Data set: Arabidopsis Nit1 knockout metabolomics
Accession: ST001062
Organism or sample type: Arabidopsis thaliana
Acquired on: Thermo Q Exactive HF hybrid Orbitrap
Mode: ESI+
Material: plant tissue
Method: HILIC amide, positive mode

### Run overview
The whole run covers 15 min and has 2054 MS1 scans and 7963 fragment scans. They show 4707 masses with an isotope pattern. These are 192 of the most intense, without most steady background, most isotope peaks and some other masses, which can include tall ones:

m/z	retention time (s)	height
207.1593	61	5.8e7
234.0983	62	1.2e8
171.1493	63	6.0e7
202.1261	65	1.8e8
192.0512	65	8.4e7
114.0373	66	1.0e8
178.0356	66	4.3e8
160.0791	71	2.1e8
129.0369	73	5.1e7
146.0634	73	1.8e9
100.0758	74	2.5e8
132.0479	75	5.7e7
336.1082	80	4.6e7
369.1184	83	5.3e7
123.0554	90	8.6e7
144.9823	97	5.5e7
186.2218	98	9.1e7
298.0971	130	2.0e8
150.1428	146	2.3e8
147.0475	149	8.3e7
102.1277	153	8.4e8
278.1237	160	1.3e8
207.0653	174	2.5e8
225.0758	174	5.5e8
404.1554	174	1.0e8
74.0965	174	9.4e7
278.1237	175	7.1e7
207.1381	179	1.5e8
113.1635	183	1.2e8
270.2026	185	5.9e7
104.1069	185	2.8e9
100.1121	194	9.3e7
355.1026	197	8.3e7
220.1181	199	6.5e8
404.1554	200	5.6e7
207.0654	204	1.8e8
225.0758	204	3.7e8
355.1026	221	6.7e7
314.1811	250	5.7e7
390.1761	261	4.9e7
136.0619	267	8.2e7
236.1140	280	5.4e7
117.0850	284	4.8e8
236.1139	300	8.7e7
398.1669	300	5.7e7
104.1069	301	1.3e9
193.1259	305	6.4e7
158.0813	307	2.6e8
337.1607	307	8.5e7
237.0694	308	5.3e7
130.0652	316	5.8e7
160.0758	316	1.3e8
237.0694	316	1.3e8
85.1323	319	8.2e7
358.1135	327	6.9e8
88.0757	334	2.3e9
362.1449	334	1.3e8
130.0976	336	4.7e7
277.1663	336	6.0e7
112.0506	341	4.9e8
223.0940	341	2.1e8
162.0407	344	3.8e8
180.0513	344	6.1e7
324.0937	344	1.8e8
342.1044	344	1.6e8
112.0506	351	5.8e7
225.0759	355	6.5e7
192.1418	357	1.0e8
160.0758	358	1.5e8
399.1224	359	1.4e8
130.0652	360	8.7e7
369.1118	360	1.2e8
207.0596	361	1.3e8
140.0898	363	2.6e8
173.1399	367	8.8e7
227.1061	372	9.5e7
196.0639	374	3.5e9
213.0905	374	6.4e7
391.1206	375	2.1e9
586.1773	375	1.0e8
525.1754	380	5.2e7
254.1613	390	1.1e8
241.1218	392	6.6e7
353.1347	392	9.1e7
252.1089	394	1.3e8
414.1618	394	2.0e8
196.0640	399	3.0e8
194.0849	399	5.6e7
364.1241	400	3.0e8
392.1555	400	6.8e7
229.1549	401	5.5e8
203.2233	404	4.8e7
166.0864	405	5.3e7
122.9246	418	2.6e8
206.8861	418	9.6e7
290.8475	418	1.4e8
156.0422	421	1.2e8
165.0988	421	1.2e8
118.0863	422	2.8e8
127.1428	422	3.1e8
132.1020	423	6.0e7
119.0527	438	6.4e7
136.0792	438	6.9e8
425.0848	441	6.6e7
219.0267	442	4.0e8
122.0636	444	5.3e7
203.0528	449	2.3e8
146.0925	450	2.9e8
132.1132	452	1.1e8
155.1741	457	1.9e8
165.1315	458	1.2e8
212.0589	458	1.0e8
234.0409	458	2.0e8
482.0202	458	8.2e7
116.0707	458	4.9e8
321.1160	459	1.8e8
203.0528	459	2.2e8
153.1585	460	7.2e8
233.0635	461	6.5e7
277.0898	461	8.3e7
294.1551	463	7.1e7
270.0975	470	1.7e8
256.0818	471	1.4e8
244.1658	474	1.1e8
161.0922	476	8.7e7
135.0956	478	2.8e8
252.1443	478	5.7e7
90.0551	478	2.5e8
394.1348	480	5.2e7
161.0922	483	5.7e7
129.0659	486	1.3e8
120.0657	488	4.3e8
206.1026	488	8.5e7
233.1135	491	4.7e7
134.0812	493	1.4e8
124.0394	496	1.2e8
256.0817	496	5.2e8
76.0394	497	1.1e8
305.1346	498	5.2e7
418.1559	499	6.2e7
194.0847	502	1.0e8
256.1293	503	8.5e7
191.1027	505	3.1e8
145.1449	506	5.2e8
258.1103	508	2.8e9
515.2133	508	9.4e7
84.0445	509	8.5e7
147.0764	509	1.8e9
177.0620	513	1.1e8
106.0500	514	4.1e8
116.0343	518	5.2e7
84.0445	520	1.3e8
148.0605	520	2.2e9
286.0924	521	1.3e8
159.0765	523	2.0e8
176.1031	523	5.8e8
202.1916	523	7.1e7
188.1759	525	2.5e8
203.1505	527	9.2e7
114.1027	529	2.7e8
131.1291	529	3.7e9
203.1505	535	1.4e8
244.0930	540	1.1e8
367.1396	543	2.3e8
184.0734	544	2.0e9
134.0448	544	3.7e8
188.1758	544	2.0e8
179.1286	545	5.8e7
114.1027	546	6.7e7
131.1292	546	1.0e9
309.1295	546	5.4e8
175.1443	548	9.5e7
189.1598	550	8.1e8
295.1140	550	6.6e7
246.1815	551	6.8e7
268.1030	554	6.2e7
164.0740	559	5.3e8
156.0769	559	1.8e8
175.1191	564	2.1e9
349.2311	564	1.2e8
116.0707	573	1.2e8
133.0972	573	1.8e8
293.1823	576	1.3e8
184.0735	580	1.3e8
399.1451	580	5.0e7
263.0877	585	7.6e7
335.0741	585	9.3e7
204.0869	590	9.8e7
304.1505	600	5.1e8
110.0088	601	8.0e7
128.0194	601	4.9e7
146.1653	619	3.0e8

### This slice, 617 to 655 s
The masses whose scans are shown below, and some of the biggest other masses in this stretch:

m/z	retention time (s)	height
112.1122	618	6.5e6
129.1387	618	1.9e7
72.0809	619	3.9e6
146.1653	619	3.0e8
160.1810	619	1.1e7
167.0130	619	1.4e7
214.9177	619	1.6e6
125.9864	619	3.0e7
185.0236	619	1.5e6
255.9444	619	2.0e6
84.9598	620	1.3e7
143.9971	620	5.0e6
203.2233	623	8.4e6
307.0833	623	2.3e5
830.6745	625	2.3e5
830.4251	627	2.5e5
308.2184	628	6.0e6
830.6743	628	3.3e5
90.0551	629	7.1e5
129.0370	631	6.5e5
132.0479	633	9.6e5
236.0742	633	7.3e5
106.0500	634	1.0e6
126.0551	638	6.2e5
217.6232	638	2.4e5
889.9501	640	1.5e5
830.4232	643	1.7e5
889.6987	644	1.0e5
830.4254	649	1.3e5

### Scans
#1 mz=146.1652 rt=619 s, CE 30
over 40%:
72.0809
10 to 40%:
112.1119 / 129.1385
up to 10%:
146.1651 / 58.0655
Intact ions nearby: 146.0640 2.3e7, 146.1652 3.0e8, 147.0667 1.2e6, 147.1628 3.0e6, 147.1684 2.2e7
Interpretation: [M+H]+ of C7H19N3, probably spermidine, NCCCCNCCCN. Class: Organonitrogen compounds.
Peak assignments: 146.1651 precursor; 129.1385 C7H17N2+ (loss of NH3); 72.0809 C4H10N+ (*CCCCN); 58.0655 C3H8N+ (loss of C4H12N2)
Chance of each structure for C7H19N3 [M+H]+: spermidine, NCCCCNCCCN 0.70; none of these 0.30

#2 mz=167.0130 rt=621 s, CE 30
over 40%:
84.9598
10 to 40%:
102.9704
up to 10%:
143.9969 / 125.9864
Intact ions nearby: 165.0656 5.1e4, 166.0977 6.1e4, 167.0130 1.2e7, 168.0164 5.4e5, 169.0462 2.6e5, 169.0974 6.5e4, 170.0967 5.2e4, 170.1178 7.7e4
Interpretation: Reads as inorganic or metal-containing ion.

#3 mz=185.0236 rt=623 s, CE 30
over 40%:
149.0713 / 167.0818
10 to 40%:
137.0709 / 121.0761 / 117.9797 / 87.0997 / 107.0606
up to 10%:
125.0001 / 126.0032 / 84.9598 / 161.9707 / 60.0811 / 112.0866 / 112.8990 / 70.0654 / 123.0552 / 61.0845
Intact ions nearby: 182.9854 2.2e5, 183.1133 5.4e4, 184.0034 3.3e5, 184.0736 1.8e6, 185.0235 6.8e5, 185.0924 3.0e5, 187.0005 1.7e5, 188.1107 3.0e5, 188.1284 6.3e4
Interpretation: Reads as inorganic or metal-containing ion. This scan alone may not settle the call.

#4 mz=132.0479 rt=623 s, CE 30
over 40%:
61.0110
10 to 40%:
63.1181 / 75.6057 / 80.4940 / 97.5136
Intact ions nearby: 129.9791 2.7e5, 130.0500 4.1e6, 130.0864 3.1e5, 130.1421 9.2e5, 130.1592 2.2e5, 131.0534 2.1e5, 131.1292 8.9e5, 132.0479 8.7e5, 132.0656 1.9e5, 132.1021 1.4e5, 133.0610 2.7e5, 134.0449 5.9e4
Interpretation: The ion is C5H10NOS+. This scan alone may not settle the call.
Peak assignments: 61.0110 C2H5S+ (loss of C3H5NO)

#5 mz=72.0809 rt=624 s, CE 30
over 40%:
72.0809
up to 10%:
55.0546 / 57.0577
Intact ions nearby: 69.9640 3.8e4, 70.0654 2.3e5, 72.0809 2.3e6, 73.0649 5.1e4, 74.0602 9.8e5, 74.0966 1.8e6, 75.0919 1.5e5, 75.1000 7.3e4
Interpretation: The ion is C4H10N+. May be an in-source fragment.
Peak assignments: 72.0809 precursor; 55.0546 C4H7+ (loss of NH3)

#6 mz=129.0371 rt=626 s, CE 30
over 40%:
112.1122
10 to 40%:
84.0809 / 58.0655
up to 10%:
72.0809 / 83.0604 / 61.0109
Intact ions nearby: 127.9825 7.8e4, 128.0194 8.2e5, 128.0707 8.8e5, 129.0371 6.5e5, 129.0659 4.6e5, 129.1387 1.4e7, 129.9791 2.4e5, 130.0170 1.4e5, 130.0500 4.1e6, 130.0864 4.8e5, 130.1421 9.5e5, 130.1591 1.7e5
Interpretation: No confident match or formula. The spectrum may be mixed.

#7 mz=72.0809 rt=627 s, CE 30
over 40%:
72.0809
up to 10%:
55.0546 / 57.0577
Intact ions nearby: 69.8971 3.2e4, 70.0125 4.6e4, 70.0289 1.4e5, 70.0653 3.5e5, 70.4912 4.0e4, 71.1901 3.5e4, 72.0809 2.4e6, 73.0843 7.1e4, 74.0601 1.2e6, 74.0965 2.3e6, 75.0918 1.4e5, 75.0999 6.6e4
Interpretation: The ion is C4H10N+. May be an in-source fragment.
Peak assignments: 72.0809 precursor; 55.0546 C4H7+ (loss of NH3)

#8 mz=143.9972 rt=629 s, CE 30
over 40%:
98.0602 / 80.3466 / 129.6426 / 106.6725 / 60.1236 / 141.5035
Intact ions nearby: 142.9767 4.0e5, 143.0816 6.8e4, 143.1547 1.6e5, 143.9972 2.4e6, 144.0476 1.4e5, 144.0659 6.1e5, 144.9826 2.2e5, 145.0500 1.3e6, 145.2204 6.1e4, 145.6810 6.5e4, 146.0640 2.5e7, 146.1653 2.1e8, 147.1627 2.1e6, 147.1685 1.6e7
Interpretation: Reads as inorganic or metal-containing ion. This scan alone may not settle the call.

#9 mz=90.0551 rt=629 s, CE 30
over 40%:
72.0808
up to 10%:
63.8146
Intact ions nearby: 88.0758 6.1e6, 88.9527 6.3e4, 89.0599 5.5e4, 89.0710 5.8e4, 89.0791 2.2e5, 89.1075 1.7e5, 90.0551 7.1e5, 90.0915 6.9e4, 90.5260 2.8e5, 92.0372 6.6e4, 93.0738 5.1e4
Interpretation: The ion is C3H8NO2+. This scan alone may not settle the call. Much of the strong signal is not assigned to this ion.

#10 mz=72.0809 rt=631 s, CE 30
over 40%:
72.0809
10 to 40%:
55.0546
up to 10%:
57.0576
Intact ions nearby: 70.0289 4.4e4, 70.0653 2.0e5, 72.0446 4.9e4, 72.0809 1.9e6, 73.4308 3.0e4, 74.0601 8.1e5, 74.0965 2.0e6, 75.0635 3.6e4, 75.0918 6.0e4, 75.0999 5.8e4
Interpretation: The ion is C4H10N+. May be an in-source fragment.
Peak assignments: 72.0809 precursor; 55.0546 C4H7+ (loss of NH3)

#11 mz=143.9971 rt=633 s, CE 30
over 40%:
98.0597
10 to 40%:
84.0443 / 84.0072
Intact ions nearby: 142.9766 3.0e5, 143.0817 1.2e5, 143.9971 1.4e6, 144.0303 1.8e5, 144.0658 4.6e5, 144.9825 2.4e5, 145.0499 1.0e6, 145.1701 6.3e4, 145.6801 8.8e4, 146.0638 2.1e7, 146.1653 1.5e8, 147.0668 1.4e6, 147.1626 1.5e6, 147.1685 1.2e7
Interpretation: Reads as inorganic or metal-containing ion. This scan alone may not settle the call.

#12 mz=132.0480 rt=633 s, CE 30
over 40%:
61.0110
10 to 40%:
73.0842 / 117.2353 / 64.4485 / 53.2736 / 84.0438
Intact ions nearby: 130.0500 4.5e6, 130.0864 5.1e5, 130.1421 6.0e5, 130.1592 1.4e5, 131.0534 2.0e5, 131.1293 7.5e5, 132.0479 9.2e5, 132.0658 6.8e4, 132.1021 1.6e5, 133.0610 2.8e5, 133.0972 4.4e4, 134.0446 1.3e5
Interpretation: Likely formula C5H9NOS ([M+H]+, ion C5H10NOS+).
Peak assignments: 84.0438 C4H6NO+ (loss of CH4S); 61.0110 C2H5S+ (loss of C3H5NO)
Chance of each structure for C5H11NO2S [M+H-H2O]+: Methionine, CSCCC(N)C(=O)O 0.10; none of these 0.90

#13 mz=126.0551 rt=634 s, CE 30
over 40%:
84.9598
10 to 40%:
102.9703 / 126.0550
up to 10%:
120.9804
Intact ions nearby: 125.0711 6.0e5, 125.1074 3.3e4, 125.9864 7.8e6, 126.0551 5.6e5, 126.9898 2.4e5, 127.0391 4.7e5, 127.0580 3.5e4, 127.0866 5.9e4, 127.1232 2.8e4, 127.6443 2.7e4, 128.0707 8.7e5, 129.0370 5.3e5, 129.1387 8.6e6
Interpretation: The ion is C6H8NO2+. Much of the strong signal is not assigned to this ion. The spectrum may be mixed.

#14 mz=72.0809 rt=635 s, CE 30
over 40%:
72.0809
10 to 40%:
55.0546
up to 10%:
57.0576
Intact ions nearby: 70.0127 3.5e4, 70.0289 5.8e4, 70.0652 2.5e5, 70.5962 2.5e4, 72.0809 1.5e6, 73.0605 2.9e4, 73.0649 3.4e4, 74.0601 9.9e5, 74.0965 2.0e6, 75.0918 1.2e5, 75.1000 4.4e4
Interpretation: The ion is C4H10N+. May be an in-source fragment.
Peak assignments: 72.0809 precursor; 55.0546 C4H7+ (loss of NH3)

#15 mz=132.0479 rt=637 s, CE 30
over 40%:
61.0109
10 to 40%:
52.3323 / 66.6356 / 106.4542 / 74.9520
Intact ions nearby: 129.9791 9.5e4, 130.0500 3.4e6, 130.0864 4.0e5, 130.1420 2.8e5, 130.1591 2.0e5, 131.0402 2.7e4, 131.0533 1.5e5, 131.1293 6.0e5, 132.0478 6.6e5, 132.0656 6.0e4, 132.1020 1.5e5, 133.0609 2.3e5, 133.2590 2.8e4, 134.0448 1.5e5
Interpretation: The ion is C5H10NOS+.
Peak assignments: 61.0109 C2H5S+ (loss of C3H5NO)

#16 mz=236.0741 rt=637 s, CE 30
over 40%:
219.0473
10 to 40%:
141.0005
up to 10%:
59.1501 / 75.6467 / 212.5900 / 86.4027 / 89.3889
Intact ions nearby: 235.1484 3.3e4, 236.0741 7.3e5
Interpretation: [M+NH4]+ of C12H10O2S: Diphenylsulfone, O=S(=O)(c1ccccc1)c1ccccc1.
Peak assignments: 219.0473 C12H11O2S+ (loss of NH3); 141.0005 C6H5O2S+ (*S(=O)(=O)c1ccccc1)
Chance of each structure for C12H10O2S [M+NH4]+: Diphenylsulfone, O=S(=O)(c1ccccc1)c1ccccc1 0.95; none of these 0.05

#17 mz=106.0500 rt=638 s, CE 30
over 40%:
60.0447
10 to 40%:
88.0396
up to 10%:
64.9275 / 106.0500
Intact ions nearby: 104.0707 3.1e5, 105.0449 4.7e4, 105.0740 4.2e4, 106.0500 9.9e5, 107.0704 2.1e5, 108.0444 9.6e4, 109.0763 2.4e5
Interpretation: [M+H]+ of C3H7NO3; best candidate, uncertain: SERINE, NC(CO)C(=O)O.
Peak assignments: 106.0500 precursor; 88.0396 C3H6NO2+ (loss of H2O); 60.0447 C2H6NO+ (loss of CH2O2)
Chance of each structure for C3H7NO3 [M+H]+: SERINE, NC(CO)C(=O)O 0.62; none of these 0.38

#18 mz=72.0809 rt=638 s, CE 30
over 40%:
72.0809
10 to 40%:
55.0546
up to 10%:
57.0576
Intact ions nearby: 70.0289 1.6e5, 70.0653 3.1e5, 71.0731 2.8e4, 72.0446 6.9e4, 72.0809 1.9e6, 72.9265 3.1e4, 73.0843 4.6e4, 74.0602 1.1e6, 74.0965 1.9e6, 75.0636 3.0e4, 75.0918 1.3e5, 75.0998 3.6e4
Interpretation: The ion is C4H10N+. May be an in-source fragment.
Peak assignments: 72.0809 precursor; 55.0546 C4H7+ (loss of NH3)

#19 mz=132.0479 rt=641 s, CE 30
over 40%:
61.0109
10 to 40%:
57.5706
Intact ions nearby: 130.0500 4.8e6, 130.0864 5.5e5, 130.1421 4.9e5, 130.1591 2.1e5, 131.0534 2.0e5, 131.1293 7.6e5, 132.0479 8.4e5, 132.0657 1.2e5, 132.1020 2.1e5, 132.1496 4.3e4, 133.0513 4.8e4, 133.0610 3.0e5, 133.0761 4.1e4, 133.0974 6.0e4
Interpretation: The ion is C5H10NOS+. This scan alone may not settle the call.
Peak assignments: 61.0109 C2H5S+ (loss of C3H5NO)

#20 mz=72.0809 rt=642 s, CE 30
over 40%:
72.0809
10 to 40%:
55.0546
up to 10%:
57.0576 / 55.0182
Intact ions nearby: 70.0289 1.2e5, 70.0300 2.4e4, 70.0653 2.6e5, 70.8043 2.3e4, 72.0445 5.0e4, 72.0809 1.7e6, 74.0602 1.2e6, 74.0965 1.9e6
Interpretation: Ion formula probably C4H10N+. May be an in-source fragment.
Peak assignments: 72.0809 precursor; 55.0546 C4H7+ (loss of NH3)

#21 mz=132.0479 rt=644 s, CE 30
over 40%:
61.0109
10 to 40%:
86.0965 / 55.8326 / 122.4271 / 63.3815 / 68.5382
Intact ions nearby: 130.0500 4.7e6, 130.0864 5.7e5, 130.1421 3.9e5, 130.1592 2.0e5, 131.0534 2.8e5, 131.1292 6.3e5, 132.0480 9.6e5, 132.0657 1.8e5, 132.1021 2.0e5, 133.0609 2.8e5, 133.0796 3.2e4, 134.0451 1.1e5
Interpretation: The ion is C5H10NOS+.
Peak assignments: 61.0109 C2H5S+ (loss of C3H5NO)

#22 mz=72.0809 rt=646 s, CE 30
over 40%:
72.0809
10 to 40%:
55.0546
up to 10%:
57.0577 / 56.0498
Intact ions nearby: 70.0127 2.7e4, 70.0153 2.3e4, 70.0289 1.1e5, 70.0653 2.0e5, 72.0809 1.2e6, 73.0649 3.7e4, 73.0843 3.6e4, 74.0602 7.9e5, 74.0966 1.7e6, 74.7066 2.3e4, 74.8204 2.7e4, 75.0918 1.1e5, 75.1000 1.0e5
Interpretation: The ion is C4H10N+. May be an in-source fragment.
Peak assignments: 72.0809 precursor; 56.0498 C3H6N+ (loss of CH4); 55.0546 C4H7+ (loss of NH3)

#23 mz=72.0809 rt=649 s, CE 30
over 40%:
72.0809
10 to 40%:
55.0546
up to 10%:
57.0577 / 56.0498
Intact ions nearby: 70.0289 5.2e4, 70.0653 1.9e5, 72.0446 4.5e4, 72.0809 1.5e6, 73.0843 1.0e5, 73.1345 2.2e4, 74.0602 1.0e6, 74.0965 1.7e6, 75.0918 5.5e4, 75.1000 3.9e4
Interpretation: The ion is C4H10N+. May be an in-source fragment.
Peak assignments: 72.0809 precursor; 56.0498 C3H6N+ (loss of CH4); 55.0546 C4H7+ (loss of NH3)

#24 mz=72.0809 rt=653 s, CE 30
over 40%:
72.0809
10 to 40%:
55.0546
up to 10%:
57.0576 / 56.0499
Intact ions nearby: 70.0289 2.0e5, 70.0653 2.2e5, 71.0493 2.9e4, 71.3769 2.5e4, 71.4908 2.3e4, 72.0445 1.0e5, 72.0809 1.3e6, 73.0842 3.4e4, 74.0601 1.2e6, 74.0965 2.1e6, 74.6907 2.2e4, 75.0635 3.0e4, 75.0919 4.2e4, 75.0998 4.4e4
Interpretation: Ion formula probably C4H10N+. May be an in-source fragment.
Peak assignments: 72.0809 precursor; 56.0499 C3H6N+ (loss of CH4); 55.0546 C4H7+ (loss of NH3)

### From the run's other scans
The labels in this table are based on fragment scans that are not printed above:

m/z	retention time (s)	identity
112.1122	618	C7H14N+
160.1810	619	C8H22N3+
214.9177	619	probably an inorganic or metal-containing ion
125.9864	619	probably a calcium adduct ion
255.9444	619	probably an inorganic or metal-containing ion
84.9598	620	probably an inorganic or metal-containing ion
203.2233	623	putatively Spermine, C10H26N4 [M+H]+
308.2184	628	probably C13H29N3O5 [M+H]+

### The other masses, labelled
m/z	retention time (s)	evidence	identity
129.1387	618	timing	probably [M+H-NH3]+ of the molecule that gives 146.1653 (likely spermidine)
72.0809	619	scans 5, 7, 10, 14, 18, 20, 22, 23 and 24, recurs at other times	C4H10N+ (perhaps background, or a peak's tail)
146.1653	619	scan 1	likely spermidine, C7H19N3 [M+H]+
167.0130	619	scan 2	probably an inorganic or metal-containing ion
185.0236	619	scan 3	probably an inorganic or metal-containing ion
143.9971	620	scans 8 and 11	probably an inorganic or metal-containing ion
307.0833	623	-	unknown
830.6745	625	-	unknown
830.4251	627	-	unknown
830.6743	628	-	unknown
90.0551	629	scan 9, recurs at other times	probably C3H8NO2+ (the spectrum may be mixed) (perhaps background, or a peak's tail)
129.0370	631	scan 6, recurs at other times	unknown (perhaps background, or a peak's tail)
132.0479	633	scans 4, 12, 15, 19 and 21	probably C5H9NOS [M+H]+
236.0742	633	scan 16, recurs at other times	Diphenylsulfone, C12H10O2S [M+NH4]+, usually a lab contaminant (perhaps background, or a peak's tail)
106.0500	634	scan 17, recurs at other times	tentatively SERINE, C3H7NO3 [M+H]+ (perhaps background, or a peak's tail)
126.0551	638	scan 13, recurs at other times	probably C6H8NO2+ (the spectrum may be mixed) (perhaps background, or a peak's tail)
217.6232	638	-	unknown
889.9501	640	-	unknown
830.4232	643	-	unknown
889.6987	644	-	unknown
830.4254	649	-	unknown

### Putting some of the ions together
- At 619 s, 2 masses probably come from one molecule, likely spermidine (C7H19N3): 146.1653 [M+H]+ and 129.1387 [M+H-NH3]+.